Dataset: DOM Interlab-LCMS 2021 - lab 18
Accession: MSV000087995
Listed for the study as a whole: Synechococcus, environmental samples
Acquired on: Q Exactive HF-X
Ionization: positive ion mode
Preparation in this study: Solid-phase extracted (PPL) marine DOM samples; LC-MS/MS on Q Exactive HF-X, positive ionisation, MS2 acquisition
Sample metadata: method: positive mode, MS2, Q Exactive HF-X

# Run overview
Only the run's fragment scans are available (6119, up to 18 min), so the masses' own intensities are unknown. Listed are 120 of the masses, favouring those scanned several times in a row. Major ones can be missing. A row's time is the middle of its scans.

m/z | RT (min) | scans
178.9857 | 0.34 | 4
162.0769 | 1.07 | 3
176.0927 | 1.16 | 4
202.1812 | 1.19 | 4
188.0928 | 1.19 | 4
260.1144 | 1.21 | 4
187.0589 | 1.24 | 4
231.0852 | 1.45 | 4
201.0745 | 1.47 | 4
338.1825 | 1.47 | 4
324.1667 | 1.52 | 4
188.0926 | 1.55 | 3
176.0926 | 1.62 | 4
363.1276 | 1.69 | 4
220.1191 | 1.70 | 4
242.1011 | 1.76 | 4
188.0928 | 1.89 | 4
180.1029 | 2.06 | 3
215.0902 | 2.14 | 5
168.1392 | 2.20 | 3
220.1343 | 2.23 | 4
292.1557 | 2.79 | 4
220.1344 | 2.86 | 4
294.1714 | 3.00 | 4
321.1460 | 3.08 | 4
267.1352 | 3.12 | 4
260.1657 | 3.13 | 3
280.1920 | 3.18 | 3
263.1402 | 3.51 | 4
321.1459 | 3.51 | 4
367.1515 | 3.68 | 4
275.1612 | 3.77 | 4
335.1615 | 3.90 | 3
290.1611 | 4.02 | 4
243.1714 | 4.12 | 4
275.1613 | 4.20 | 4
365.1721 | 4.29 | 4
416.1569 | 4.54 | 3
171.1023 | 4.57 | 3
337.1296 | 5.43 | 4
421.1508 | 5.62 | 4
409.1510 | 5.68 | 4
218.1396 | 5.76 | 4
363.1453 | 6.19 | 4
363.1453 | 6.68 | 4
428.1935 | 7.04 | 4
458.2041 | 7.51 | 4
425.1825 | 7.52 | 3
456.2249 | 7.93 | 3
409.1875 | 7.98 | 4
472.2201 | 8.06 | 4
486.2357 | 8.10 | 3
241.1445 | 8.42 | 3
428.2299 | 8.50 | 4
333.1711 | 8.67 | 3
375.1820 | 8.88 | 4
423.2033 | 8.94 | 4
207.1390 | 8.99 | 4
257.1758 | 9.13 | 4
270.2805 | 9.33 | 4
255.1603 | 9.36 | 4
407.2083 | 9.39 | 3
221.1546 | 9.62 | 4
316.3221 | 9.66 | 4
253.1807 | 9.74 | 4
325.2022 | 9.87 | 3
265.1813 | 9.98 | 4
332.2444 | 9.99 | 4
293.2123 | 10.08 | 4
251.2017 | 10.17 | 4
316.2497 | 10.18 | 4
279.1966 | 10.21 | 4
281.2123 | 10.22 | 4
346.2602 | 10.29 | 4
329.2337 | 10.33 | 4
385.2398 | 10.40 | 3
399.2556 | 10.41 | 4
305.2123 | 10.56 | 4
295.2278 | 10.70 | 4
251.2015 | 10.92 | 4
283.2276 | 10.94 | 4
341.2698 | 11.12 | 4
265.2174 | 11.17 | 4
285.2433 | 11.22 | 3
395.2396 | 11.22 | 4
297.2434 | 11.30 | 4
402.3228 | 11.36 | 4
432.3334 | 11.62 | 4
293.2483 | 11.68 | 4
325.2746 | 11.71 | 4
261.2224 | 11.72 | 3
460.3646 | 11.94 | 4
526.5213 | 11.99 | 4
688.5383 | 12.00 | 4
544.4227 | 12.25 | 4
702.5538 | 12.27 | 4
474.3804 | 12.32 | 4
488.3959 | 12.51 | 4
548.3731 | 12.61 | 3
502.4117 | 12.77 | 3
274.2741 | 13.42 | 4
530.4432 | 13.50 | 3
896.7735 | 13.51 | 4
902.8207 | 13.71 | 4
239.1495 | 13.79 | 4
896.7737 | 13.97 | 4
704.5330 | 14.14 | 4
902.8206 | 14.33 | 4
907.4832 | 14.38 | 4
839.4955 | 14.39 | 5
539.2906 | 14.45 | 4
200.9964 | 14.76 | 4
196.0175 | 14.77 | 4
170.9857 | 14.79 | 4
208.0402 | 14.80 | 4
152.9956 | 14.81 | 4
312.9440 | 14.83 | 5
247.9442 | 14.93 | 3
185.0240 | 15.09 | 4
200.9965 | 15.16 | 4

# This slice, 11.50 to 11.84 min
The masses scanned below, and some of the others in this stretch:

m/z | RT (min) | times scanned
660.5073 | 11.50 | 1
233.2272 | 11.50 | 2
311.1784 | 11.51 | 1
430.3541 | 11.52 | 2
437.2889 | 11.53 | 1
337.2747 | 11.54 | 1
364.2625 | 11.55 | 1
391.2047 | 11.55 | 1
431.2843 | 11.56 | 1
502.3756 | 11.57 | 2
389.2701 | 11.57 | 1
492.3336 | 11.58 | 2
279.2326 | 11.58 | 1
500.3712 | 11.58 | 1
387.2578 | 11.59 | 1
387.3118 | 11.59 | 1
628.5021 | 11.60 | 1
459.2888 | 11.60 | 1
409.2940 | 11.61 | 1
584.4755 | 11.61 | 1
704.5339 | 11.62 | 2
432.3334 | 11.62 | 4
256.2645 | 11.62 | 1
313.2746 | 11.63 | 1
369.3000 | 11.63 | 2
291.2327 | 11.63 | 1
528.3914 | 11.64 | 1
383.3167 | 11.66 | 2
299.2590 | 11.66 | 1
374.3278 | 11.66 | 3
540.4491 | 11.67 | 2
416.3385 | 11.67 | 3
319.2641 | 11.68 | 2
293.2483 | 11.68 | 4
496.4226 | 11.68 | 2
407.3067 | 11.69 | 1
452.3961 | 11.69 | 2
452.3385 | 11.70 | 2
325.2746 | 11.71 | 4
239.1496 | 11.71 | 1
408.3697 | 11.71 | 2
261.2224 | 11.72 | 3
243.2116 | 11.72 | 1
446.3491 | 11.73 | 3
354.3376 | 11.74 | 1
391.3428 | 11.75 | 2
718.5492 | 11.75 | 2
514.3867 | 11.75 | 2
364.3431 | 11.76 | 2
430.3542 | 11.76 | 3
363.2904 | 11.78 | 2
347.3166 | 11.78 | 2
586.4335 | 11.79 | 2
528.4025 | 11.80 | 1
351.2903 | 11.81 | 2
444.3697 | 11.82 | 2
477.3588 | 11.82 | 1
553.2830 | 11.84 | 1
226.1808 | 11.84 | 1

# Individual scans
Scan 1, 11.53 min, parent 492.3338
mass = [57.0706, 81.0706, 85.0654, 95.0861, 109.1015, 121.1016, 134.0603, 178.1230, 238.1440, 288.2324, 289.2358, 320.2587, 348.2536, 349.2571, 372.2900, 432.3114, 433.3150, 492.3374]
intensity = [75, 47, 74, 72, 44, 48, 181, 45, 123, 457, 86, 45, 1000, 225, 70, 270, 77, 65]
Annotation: Tentative composition C28H46NO6+. Estimated probability 0.84.
Fragment ions: m/z 57.0706 C4H9+ | m/z 81.0706 C6H9+ | m/z 85.0654 C5H9O+ | m/z 95.0861 C7H11+ | m/z 109.1015 C8H13+ | m/z 121.1016 C9H13+ | m/z 134.0603 C8H8NO+ | m/z 178.1230 C11H16NO+ | m/z 238.1440 C13H20NO3+ | m/z 288.2324 C19H30NO+ | m/z 320.2587 C20H34NO2+ | m/z 348.2536 C21H34NO3+ | m/z 372.2900 C24H38NO2+ | m/z 432.3114 C26H42NO4+ | m/z 492.3374 precursor

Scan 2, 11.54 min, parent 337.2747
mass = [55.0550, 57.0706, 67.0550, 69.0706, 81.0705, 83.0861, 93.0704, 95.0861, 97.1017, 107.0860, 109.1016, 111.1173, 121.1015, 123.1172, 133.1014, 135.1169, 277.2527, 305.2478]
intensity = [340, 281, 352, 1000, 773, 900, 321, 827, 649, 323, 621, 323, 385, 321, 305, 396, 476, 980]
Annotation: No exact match. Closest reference: FA 18:1;O methyl ester ([M+H-H2O]+ 295.2632), shifted by +42.0106 (+C2H2O). That gives C21H37O3+. Suggests an acetyl group added. The scaffold is a hypothesis.
Fragment ions: m/z 55.0550 C4H7+ | m/z 57.0706 C4H9+ | m/z 67.0550 C5H7+ | m/z 69.0706 C5H9+ | m/z 81.0705 C6H9+ | m/z 83.0861 C6H11+ | m/z 93.0704 C7H9+ | m/z 95.0861 C7H11+ | m/z 97.1017 C7H13+ | m/z 107.0860 C8H11+ | m/z 109.1016 C8H13+ | m/z 111.1173 C8H15+ | m/z 121.1015 C9H13+ | m/z 123.1172 C9H15+ | m/z 133.1014 C10H13+ | m/z 135.1169 C10H15+ | m/z 305.2478 C20H33O2+

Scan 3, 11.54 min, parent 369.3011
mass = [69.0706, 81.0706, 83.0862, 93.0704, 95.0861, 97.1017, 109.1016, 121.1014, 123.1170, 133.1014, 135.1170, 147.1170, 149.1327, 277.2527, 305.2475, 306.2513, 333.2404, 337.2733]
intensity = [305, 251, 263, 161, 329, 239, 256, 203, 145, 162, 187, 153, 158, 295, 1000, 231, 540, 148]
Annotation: Likely formula C22H40O4 ([M+H]+, ion C22H41O4+). Estimated probability 0.81. Class: Fatty Acyls.
Chance of each structure for C22H40O4 [M+H]+: 0.47 dimethyl (E)-icos-10-enedioate, COC(=O)CCCCCCCCC=CCCCCCCCCC(=O)OC | 0.53 none of these
Fragment ions: m/z 69.0706 C5H9+ | m/z 81.0706 C6H9+ | m/z 83.0862 C6H11+ | m/z 93.0704 C7H9+ | m/z 95.0861 C7H11+ | m/z 97.1017 C7H13+ | m/z 109.1016 C8H13+ | m/z 121.1014 C9H13+ | m/z 123.1170 C9H15+ | m/z 133.1014 C10H13+ | m/z 135.1170 C10H15+ | m/z 147.1170 C11H15+ | m/z 149.1327 C11H17+ | m/z 277.2527 C19H33O+ | m/z 305.2475 C20H33O2+ | m/z 337.2733 C21H37O3+

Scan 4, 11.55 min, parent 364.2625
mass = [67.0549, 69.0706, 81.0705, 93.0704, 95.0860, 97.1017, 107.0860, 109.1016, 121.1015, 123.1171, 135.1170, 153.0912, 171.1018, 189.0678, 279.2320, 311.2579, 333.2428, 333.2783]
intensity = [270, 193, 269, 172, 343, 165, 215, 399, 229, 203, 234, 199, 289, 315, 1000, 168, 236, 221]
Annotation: Fragments with one fitting formula: 135.1170 C10H15+, 123.1171 C9H15+, 121.1015 C9H13+, 109.1016 C8H13+, 107.0860 C8H11+, 97.1017 C7H13+, 95.0860 C7H11+, 93.0704 C7H9+, 81.0705 C6H9+, 69.0706 C5H9+, 67.0549 C5H7+. Ranked ion formulas (unconfirmed): C18H39NO4P+, score 0.14.

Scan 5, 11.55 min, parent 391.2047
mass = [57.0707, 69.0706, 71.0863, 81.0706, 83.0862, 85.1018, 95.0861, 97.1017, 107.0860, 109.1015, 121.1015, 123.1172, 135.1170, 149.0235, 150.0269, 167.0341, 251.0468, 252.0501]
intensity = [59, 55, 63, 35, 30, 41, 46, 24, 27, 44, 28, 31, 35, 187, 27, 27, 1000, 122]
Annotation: Tentative: Isodecyl diphenyl phosphate (C22H31O4P, [M+H]+), c1ccccc1OP(=O)(OCCCCCCCC(C)C)Oc1ccccc1, or a close isomer.
Fragment ions: m/z 57.0707 C4H9+ | m/z 71.0863 C5H11+ | m/z 85.1018 C6H13+ | m/z 251.0468 C12H12O4P+

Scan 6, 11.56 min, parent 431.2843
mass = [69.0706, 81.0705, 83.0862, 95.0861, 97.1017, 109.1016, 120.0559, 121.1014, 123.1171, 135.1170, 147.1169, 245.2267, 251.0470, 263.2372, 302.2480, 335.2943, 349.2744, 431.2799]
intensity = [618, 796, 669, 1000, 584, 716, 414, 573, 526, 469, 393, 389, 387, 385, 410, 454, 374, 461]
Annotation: Ranked ion formulas (unconfirmed): C23H43O5S+, score 0.51. If right, neutral C23H42O5S, [M+H]+. Assuming C23H43O5S+: peaks explained: 349.2744 C22H37O3+, 335.2943 C22H39O2+, 263.2372 C18H31O+, 245.2267 C18H29+, 147.1169 C11H15+, 135.1170 C10H15+, 123.1171 C9H15+, 121.1014 C9H13+, 109.1016 C8H13+, 97.1017 C7H13+, 95.0861 C7H11+, 83.0862 C6H11+, 81.0705 C6H9+, 69.0706 C5H9+.

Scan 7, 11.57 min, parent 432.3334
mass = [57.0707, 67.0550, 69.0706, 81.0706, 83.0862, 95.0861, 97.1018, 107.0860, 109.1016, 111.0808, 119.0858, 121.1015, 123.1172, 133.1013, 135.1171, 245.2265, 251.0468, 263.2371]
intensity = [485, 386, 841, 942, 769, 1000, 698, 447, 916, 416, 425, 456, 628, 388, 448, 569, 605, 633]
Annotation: Tentative composition C23H46NO6+. Estimated probability 0.84.
Fragment ions: m/z 57.0707 C4H9+ | m/z 67.0550 C5H7+ | m/z 69.0706 C5H9+ | m/z 81.0706 C6H9+ | m/z 83.0862 C6H11+ | m/z 95.0861 C7H11+ | m/z 97.1018 C7H13+ | m/z 107.0860 C8H11+ | m/z 109.1016 C8H13+ | m/z 111.0808 C7H11O+ | m/z 119.0858 C9H11+ | m/z 121.1015 C9H13+ | m/z 123.1172 C9H15+ | m/z 133.1013 C10H13+ | m/z 135.1171 C10H15+

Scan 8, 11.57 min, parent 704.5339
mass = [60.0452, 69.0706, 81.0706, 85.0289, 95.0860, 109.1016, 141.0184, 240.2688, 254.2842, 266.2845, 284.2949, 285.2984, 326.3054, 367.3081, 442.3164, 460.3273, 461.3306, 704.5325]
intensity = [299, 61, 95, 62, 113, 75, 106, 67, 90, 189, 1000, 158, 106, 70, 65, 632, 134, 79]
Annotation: [M+H]+ of C38H73NO10; a weak lead is Alpha-Galactouronosylceramide II, CCCCCCCCCCCCCCCC(O)C(COC1OC(C(=O)O)C(O)C(O)C1O)NC(=O)C(O)CCCCCCCCCCCC or something close to it. Estimated probability 0.55.
Fragment ions: m/z 60.0452 C2H6NO+ | m/z 69.0706 C5H9+ | m/z 81.0706 C6H9+ | m/z 85.0289 C4H5O2+ | m/z 95.0860 C7H11+ | m/z 109.1016 C8H13+ | m/z 141.0184 C6H5O4+ | m/z 240.2688 C16H34N+ | m/z 254.2842 C17H36N+ | m/z 266.2845 C18H36N+ | m/z 284.2949 C18H38NO+ | m/z 326.3054 C20H40NO2+ | m/z 442.3164 C24H44NO6+ | m/z 460.3273 C24H46NO7+ | m/z 704.5325 precursor

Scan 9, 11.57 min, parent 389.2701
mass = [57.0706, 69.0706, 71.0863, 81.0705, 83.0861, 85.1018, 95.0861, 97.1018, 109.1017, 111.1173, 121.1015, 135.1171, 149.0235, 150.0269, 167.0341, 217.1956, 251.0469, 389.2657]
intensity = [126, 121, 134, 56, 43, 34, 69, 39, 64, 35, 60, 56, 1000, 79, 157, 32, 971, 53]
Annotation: Tentative composition C24H37O4+. Estimated probability 0.81.
Chance of each structure for C24H36O4 [M+H]+: 0.05 2-O-(2-cyclohexylethyl) 1-O-octyl benzene-1,2-dicarboxylate, CCCCCCCCOC(=O)c1ccccc1C(=O)OCCC1CCCCC1 | 0.04 CCCCC(CC)COC(=O)c1ccccc1C(=O)OCCC1CCCCC1 | 0.04 2-[(E)-hexadec-7-enoxy]carbonylbenzoic acid, CCCCCCCCC=CCCCCCCOC(=O)c1ccccc1C(=O)O | 0.87 none of these
Fragment ions: m/z 57.0706 C4H9+ | m/z 69.0706 C5H9+ | m/z 71.0863 C5H11+ | m/z 81.0705 C6H9+ | m/z 83.0861 C6H11+ | m/z 95.0861 C7H11+ | m/z 109.1017 C8H13+ | m/z 121.1015 C9H13+ | m/z 135.1171 C10H15+ | m/z 149.0235 C8H5O3+ | m/z 167.0341 C8H7O4+ | m/z 389.2657 precursor

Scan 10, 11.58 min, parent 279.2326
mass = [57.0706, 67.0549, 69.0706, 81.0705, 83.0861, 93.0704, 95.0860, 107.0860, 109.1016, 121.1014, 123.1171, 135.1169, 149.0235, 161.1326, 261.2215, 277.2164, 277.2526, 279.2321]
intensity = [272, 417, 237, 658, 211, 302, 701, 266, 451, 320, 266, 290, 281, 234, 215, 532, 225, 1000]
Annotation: Composition C18H31O2+; not identified further. Estimated probability 1.00. Class: Fatty Acyls.
Fragment ions: m/z 57.0706 C4H9+ | m/z 67.0549 C5H7+ | m/z 69.0706 C5H9+ | m/z 81.0705 C6H9+ | m/z 83.0861 C6H11+ | m/z 93.0704 C7H9+ | m/z 95.0860 C7H11+ | m/z 107.0860 C8H11+ | m/z 109.1016 C8H13+ | m/z 121.1014 C9H13+ | m/z 123.1171 C9H15+ | m/z 135.1169 C10H15+ | m/z 161.1326 C12H17+ | m/z 261.2215 C18H29O+ | m/z 279.2321 precursor

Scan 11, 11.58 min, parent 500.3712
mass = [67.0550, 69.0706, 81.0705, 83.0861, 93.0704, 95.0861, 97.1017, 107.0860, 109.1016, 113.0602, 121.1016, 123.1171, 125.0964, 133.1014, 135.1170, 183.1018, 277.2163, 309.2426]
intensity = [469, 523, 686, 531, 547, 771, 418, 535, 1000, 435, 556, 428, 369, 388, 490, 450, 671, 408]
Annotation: Fragments with one fitting formula: 135.1170 C10H15+, 133.1014 C10H13+, 123.1171 C9H15+, 121.1016 C9H13+, 113.0602 C6H9O2+, 109.1016 C8H13+, 107.0860 C8H11+, 97.1017 C7H13+, 95.0861 C7H11+, 93.0704 C7H9+, 83.0861 C6H11+, 81.0705 C6H9+, 69.0706 C5H9+, 67.0550 C5H7+. Ranked ion formulas (unconfirmed): C26H50N3O6+, score 0.27.

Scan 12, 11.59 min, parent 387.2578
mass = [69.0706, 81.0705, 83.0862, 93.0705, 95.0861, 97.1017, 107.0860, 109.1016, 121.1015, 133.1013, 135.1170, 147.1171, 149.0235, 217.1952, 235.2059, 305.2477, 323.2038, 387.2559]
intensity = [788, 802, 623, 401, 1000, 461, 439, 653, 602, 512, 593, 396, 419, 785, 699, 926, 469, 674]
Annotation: Fragments with one fitting formula: 147.1171 C11H15+, 135.1170 C10H15+, 133.1013 C10H13+, 121.1015 C9H13+, 109.1016 C8H13+, 107.0860 C8H11+, 97.1017 C7H13+, 95.0861 C7H11+, 93.0705 C7H9+, 83.0862 C6H11+, 81.0705 C6H9+, 69.0706 C5H9+. Ranked ion formulas (unconfirmed): C21H39O4S+, score 0.42.

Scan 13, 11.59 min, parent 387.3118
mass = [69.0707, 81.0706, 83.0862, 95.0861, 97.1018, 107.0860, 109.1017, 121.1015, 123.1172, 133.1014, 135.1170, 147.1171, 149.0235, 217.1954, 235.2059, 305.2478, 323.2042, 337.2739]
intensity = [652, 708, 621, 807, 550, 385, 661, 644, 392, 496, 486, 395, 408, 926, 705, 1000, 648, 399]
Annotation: Likely formula C22H42O5 ([M+H]+, ion C22H43O5+). Estimated probability 0.96. Class: Fatty Acyls.
Fragment ions: m/z 69.0707 C5H9+ | m/z 81.0706 C6H9+ | m/z 83.0862 C6H11+ | m/z 95.0861 C7H11+ | m/z 97.1018 C7H13+ | m/z 107.0860 C8H11+ | m/z 109.1017 C8H13+ | m/z 121.1015 C9H13+ | m/z 123.1172 C9H15+ | m/z 133.1014 C10H13+ | m/z 135.1170 C10H15+ | m/z 147.1171 C11H15+ | m/z 305.2478 C20H33O2+ | m/z 337.2739 C21H37O3+

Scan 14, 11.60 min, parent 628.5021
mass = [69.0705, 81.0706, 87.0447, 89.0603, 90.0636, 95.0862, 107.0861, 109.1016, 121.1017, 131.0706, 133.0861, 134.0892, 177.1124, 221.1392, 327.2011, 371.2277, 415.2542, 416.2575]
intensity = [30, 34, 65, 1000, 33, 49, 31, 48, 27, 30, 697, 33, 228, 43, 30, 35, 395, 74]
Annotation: Likely formula C32H66O10 ([M+NH4]+, ion C32H70NO10+). Estimated probability 0.93. Class: Organooxygen compounds.
Chance of each structure for C32H66O10 [M+NH4]+: 0.50 CCCCCCCCCCCCCCOCCOCCOCCOCCOCCOCCOCCOCCOCCO | 0.50 none of these
Fragment ions: m/z 87.0447 C4H7O2+ | m/z 89.0603 C4H9O2+ | m/z 95.0862 C7H11+ | m/z 109.1016 C8H13+ | m/z 133.0861 C6H13O3+ | m/z 177.1124 C8H17O4+ | m/z 221.1392 C10H21O5+ | m/z 415.2542 C18H39O10+

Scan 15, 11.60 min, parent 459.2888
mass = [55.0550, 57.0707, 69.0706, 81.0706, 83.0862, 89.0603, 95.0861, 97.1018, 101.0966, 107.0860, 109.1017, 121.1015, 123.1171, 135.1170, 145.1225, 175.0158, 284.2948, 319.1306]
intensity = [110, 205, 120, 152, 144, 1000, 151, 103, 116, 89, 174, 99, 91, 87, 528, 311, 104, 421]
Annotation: Ranked ion formulas (unconfirmed): C24H44O6P+, score 0.65. If right, neutral C24H43O6P, [M+H]+. Assuming C24H44O6P+: peaks explained: 319.1306 C14H24O6P+, 175.0158 C6H8O4P+, 145.1225 C8H17O2+, 135.1170 C10H15+, 123.1171 C9H15+, 121.1015 C9H13+, 109.1017 C8H13+, 107.0860 C8H11+, 101.0966 C6H13O+, 97.1018 C7H13+, 95.0861 C7H11+, 83.0862 C6H11+, 81.0706 C6H9+, 69.0706 C5H9+, 57.0707 C4H9+, 55.0550 C4H7+.

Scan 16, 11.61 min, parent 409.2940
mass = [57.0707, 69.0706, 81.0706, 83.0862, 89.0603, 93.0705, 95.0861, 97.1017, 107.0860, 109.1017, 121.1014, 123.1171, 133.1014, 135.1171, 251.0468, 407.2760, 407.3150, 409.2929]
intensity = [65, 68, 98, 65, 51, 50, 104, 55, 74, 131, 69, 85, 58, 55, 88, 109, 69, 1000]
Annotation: Elutes with scan 13, and the two masses fit one molecule, C22H42O5, as [M+H]+ there and [M+Na]+ here. From this scan alone: Fragments with one fitting formula: 135.1171 C10H15+, 133.1014 C10H13+, 123.1171 C9H15+, 121.1014 C9H13+, 109.1017 C8H13+, 107.0860 C8H11+, 97.1017 C7H13+, 95.0861 C7H11+, 93.0705 C7H9+, 89.0603 C4H9O2+, 83.0862 C6H11+, 81.0706 C6H9+, 69.0706 C5H9+, 57.0707 C4H9+.

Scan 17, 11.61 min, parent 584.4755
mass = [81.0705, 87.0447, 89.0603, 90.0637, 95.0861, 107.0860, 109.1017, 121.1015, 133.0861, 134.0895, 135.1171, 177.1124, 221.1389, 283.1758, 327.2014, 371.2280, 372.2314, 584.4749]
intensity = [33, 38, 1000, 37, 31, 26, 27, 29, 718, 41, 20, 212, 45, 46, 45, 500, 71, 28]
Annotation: [M+NH4]+ of C30H62O9; a weak lead is CCCCCCCCCCCCCCOCCOCCOCCOCCOCCOCCOCCOCCO or something close to it. Estimated probability 0.58. Class: Organooxygen compounds.
Fragment ions: m/z 89.0603 C4H9O2+ | m/z 133.0861 C6H13O3+ | m/z 177.1124 C8H17O4+ | m/z 221.1389 C10H21O5+ | m/z 283.1758 C12H27O7+ | m/z 327.2014 C14H31O8+ | m/z 371.2280 C16H35O9+ | m/z 584.4749 precursor

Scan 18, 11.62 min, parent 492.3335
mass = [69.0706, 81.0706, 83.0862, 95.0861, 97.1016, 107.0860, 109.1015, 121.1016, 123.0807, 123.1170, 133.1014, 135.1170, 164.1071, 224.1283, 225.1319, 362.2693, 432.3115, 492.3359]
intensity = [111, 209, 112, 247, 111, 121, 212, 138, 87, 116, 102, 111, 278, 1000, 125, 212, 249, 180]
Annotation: Composition C28H46NO6+; not identified further. Estimated probability 0.97.
Fragment ions: m/z 69.0706 C5H9+ | m/z 81.0706 C6H9+ | m/z 83.0862 C6H11+ | m/z 95.0861 C7H11+ | m/z 97.1016 C7H13+ | m/z 107.0860 C8H11+ | m/z 109.1015 C8H13+ | m/z 121.1016 C9H13+ | m/z 123.0807 C8H11O+ | m/z 123.1170 C9H15+ | m/z 133.1014 C10H13+ | m/z 135.1170 C10H15+ | m/z 164.1071 C10H14NO+ | m/z 224.1283 C12H18NO3+ | m/z 362.2693 C22H36NO3+ | m/z 432.3115 C26H42NO4+ | m/z 492.3359 precursor

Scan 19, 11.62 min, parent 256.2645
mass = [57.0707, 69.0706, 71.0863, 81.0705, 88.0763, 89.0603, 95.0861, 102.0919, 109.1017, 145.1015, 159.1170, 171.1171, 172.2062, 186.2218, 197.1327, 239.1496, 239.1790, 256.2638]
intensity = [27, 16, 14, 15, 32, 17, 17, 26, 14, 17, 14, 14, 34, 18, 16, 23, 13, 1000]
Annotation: Composition C16H34NO+; not identified further. Estimated probability 0.99.
Chance of each structure for C16H33NO [M+H]+: 0.24 Palmitamide, CCCCCCCCCCCCCCCC(N)=O | 0.76 none of these
Fragment ions: m/z 57.0707 C4H9+ | m/z 69.0706 C5H9+ | m/z 71.0863 C5H11+ | m/z 81.0705 C6H9+ | m/z 88.0763 C4H10NO+ | m/z 95.0861 C7H11+ | m/z 102.0919 C5H12NO+ | m/z 109.1017 C8H13+ | m/z 172.2062 C11H26N+ | m/z 186.2218 C12H28N+ | m/z 256.2638 precursor

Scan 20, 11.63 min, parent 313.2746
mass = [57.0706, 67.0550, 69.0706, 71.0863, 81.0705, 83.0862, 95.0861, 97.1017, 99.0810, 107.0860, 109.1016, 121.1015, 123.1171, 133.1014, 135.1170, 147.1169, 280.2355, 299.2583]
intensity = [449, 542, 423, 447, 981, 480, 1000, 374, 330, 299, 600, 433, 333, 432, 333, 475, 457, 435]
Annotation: A weak lead: FA 18:1;O methyl ester, C19H36O3, [M+H]+. Estimated probability 0.80.
Fragment ions: m/z 57.0706 C4H9+ | m/z 67.0550 C5H7+ | m/z 69.0706 C5H9+ | m/z 71.0863 C5H11+ | m/z 81.0705 C6H9+ | m/z 83.0862 C6H11+ | m/z 95.0861 C7H11+ | m/z 97.1017 C7H13+ | m/z 99.0810 C6H11O+ | m/z 107.0860 C8H11+ | m/z 109.1016 C8H13+ | m/z 121.1015 C9H13+ | m/z 123.1171 C9H15+ | m/z 133.1014 C10H13+ | m/z 135.1170 C10H15+ | m/z 147.1169 C11H15+ | m/z 299.2583 C18H35O3+

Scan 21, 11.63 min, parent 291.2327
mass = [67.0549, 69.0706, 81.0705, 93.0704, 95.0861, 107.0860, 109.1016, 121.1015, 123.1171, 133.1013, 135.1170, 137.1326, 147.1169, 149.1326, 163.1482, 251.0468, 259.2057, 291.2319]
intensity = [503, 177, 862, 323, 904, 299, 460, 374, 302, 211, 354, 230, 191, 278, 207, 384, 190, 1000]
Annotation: Composition C19H31O2+; not identified further. Estimated probability 1.00.
Fragment ions: m/z 67.0549 C5H7+ | m/z 69.0706 C5H9+ | m/z 81.0705 C6H9+ | m/z 93.0704 C7H9+ | m/z 95.0861 C7H11+ | m/z 107.0860 C8H11+ | m/z 109.1016 C8H13+ | m/z 121.1015 C9H13+ | m/z 123.1171 C9H15+ | m/z 133.1013 C10H13+ | m/z 135.1170 C10H15+ | m/z 137.1326 C10H17+ | m/z 147.1169 C11H15+ | m/z 149.1326 C11H17+ | m/z 163.1482 C12H19+ | m/z 259.2057 C18H27O+ | m/z 291.2319 precursor

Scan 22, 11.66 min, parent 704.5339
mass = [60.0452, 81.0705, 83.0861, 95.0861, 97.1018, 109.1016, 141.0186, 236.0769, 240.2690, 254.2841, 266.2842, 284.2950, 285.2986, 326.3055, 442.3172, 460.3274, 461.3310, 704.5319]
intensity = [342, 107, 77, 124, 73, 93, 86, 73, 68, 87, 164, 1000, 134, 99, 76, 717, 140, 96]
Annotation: [M+H]+ of C38H73NO10; a weak lead is Alpha-Galactouronosylceramide II, CCCCCCCCCCCCCCCC(O)C(COC1OC(C(=O)O)C(O)C(O)C1O)NC(=O)C(O)CCCCCCCCCCCC or something close to it. Estimated probability 0.55.
Fragment ions: m/z 60.0452 C2H6NO+ | m/z 81.0705 C6H9+ | m/z 83.0861 C6H11+ | m/z 95.0861 C7H11+ | m/z 97.1018 C7H13+ | m/z 109.1016 C8H13+ | m/z 141.0186 C6H5O4+ | m/z 236.0769 C8H14NO7+ | m/z 240.2690 C16H34N+ | m/z 254.2841 C17H36N+ | m/z 266.2842 C18H36N+ | m/z 284.2950 C18H38NO+ | m/z 326.3055 C20H40NO2+ | m/z 442.3172 C24H44NO6+ | m/z 460.3274 C24H46NO7+ | m/z 704.5319 precursor

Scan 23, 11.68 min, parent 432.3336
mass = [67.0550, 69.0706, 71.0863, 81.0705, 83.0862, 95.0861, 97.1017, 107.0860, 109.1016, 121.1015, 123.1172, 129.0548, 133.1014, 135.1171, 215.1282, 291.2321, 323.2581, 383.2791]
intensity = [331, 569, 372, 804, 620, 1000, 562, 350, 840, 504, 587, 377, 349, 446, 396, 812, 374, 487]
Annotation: Composition C23H46NO6+; not identified further. Estimated probability 0.99.
Fragment ions: m/z 67.0550 C5H7+ | m/z 69.0706 C5H9+ | m/z 71.0863 C5H11+ | m/z 81.0705 C6H9+ | m/z 83.0862 C6H11+ | m/z 95.0861 C7H11+ | m/z 97.1017 C7H13+ | m/z 107.0860 C8H11+ | m/z 109.1016 C8H13+ | m/z 121.1015 C9H13+ | m/z 123.1172 C9H15+ | m/z 129.0548 C6H9O3+ | m/z 133.1014 C10H13+ | m/z 135.1171 C10H15+ | m/z 215.1282 C11H19O4+ | m/z 323.2581 C20H35O3+ | m/z 383.2791 C22H39O5+

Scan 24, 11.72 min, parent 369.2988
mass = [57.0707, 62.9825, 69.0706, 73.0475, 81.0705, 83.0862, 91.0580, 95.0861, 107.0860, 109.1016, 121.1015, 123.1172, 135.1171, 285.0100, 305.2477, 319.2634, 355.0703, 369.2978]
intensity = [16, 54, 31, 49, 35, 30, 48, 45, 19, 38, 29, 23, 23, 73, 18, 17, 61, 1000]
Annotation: Appears at about the same time as scan 13, and together they fit one molecule, C22H42O5, as [M+H]+ there and [M+H-H2O]+ here. From this scan alone: Likely formula C20H42O4 ([M+Na]+, ion C20H42NaO4+). This ion alone may not settle the call. Estimated probability 0.77.
Fragment ions: m/z 57.0707 C4H9+ | m/z 69.0706 C5H9+ | m/z 81.0705 C6H9+ | m/z 83.0862 C6H11+ | m/z 95.0861 C7H11+ | m/z 107.0860 C8H11+ | m/z 109.1016 C8H13+ | m/z 121.1015 C9H13+ | m/z 123.1172 C9H15+ | m/z 135.1171 C10H15+ | m/z 369.2978 precursor

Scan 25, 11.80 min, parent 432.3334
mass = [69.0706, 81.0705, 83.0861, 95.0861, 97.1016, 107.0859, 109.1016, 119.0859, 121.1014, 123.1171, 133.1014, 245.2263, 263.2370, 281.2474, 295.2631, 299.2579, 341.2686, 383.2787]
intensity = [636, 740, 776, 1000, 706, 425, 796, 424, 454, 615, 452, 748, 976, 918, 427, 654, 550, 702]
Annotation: Likely formula C23H42O6 ([M+NH4]+, ion C23H46NO6+). Estimated probability 0.97.
Fragment ions: m/z 69.0706 C5H9+ | m/z 81.0705 C6H9+ | m/z 83.0861 C6H11+ | m/z 95.0861 C7H11+ | m/z 97.1016 C7H13+ | m/z 107.0859 C8H11+ | m/z 109.1016 C8H13+ | m/z 119.0859 C9H11+ | m/z 121.1014 C9H13+ | m/z 123.1171 C9H15+ | m/z 133.1014 C10H13+ | m/z 281.2474 C18H33O2+ | m/z 295.2631 C19H35O2+ | m/z 299.2579 C18H35O3+ | m/z 341.2686 C20H37O4+ | m/z 383.2787 C22H39O5+

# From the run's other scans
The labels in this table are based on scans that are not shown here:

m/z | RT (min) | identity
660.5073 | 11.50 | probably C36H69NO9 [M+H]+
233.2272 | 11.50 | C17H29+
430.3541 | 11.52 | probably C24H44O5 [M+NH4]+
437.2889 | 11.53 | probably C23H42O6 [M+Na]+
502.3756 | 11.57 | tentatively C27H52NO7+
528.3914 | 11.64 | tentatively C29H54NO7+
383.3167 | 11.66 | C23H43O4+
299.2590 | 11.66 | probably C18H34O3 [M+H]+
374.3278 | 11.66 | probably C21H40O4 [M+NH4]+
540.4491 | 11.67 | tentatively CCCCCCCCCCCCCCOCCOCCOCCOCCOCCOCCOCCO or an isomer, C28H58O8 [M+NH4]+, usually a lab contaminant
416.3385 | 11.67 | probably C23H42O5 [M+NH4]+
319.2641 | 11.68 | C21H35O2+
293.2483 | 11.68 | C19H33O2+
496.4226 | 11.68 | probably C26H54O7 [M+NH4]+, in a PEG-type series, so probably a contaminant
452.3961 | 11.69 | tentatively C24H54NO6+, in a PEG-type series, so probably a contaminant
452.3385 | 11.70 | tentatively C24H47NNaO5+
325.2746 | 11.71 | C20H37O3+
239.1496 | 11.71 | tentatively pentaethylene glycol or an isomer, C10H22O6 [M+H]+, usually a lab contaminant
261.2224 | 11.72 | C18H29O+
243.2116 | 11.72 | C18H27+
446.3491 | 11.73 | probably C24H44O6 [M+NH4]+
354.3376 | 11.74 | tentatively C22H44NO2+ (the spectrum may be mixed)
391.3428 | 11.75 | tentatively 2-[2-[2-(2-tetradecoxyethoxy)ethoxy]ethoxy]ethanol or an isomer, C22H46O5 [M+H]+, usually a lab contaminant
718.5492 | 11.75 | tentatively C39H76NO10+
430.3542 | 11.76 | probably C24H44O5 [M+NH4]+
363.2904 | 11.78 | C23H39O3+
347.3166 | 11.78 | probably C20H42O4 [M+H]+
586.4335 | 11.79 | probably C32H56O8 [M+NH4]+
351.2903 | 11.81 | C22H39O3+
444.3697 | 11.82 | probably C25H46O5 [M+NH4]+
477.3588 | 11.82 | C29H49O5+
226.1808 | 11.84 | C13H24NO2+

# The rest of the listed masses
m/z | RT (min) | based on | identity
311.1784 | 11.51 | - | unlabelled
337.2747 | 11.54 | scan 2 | C21H37O3+
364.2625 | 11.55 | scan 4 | unlabelled
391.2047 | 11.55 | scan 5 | tentatively Isodecyl diphenyl phosphate or an isomer, C22H31O4P [M+H]+, usually a lab contaminant
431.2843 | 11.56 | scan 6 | unlabelled
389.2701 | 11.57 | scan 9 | tentatively C24H37O4+
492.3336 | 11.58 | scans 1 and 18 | tentatively C28H46NO6+
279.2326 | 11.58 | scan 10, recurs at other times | C18H31O2+ (perhaps background, or a peak's tail)
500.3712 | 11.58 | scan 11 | unlabelled
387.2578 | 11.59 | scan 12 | unlabelled
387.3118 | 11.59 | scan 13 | probably C22H42O5 [M+H]+
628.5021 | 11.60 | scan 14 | probably C32H66O10 [M+NH4]+, in a PEG-type series, so probably a contaminant
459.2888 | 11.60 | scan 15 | unlabelled
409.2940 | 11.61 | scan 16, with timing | probably [M+Na]+ of the molecule that gives 387.3118 (C22H42O5)
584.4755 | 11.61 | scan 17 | tentatively CCCCCCCCCCCCCCOCCOCCOCCOCCOCCOCCOCCOCCO or an isomer, C30H62O9 [M+NH4]+, usually a lab contaminant
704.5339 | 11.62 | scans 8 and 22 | tentatively Alpha-Galactouronosylceramide II or an isomer, C38H73NO10 [M+H]+
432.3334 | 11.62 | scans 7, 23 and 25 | probably C23H42O6 [M+NH4]+
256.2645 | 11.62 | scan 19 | C16H34NO+
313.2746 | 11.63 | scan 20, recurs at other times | tentatively FA 18:1;O methyl ester, C19H36O3 [M+H]+ (perhaps background, or a peak's tail)
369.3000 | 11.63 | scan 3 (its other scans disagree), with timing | probably [M+H-H2O]+ of the molecule that gives 387.3118 (C22H42O5)
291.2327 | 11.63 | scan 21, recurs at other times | C19H31O2+ (perhaps background, or a peak's tail)
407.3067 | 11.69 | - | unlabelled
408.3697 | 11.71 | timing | probably [M+NH4]+ of the molecule that gives 391.3428 (C22H46O5), usually a lab contaminant
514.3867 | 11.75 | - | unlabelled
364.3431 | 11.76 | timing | probably [M+NH4]+ of the molecule that gives 347.3166 (C20H42O4)
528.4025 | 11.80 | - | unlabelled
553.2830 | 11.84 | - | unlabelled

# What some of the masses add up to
- At 11.59 min, 3 masses probably come from one molecule, C22H42O5: 387.3118 [M+H]+, 409.2940 [M+Na]+ and 369.3000 [M+H-H2O]+.
- At 11.75 min, 2 masses probably come from one molecule, tentatively 2-[2-[2-(2-tetradecoxyethoxy)ethoxy]ethoxy]ethanol or an isomer (C22H46O5), usually a lab contaminant: 391.3428 [M+H]+ and 408.3697 [M+NH4]+.
- At 11.78 min, 2 masses probably come from one molecule, C20H42O4: 347.3166 [M+H]+ and 364.3431 [M+NH4]+.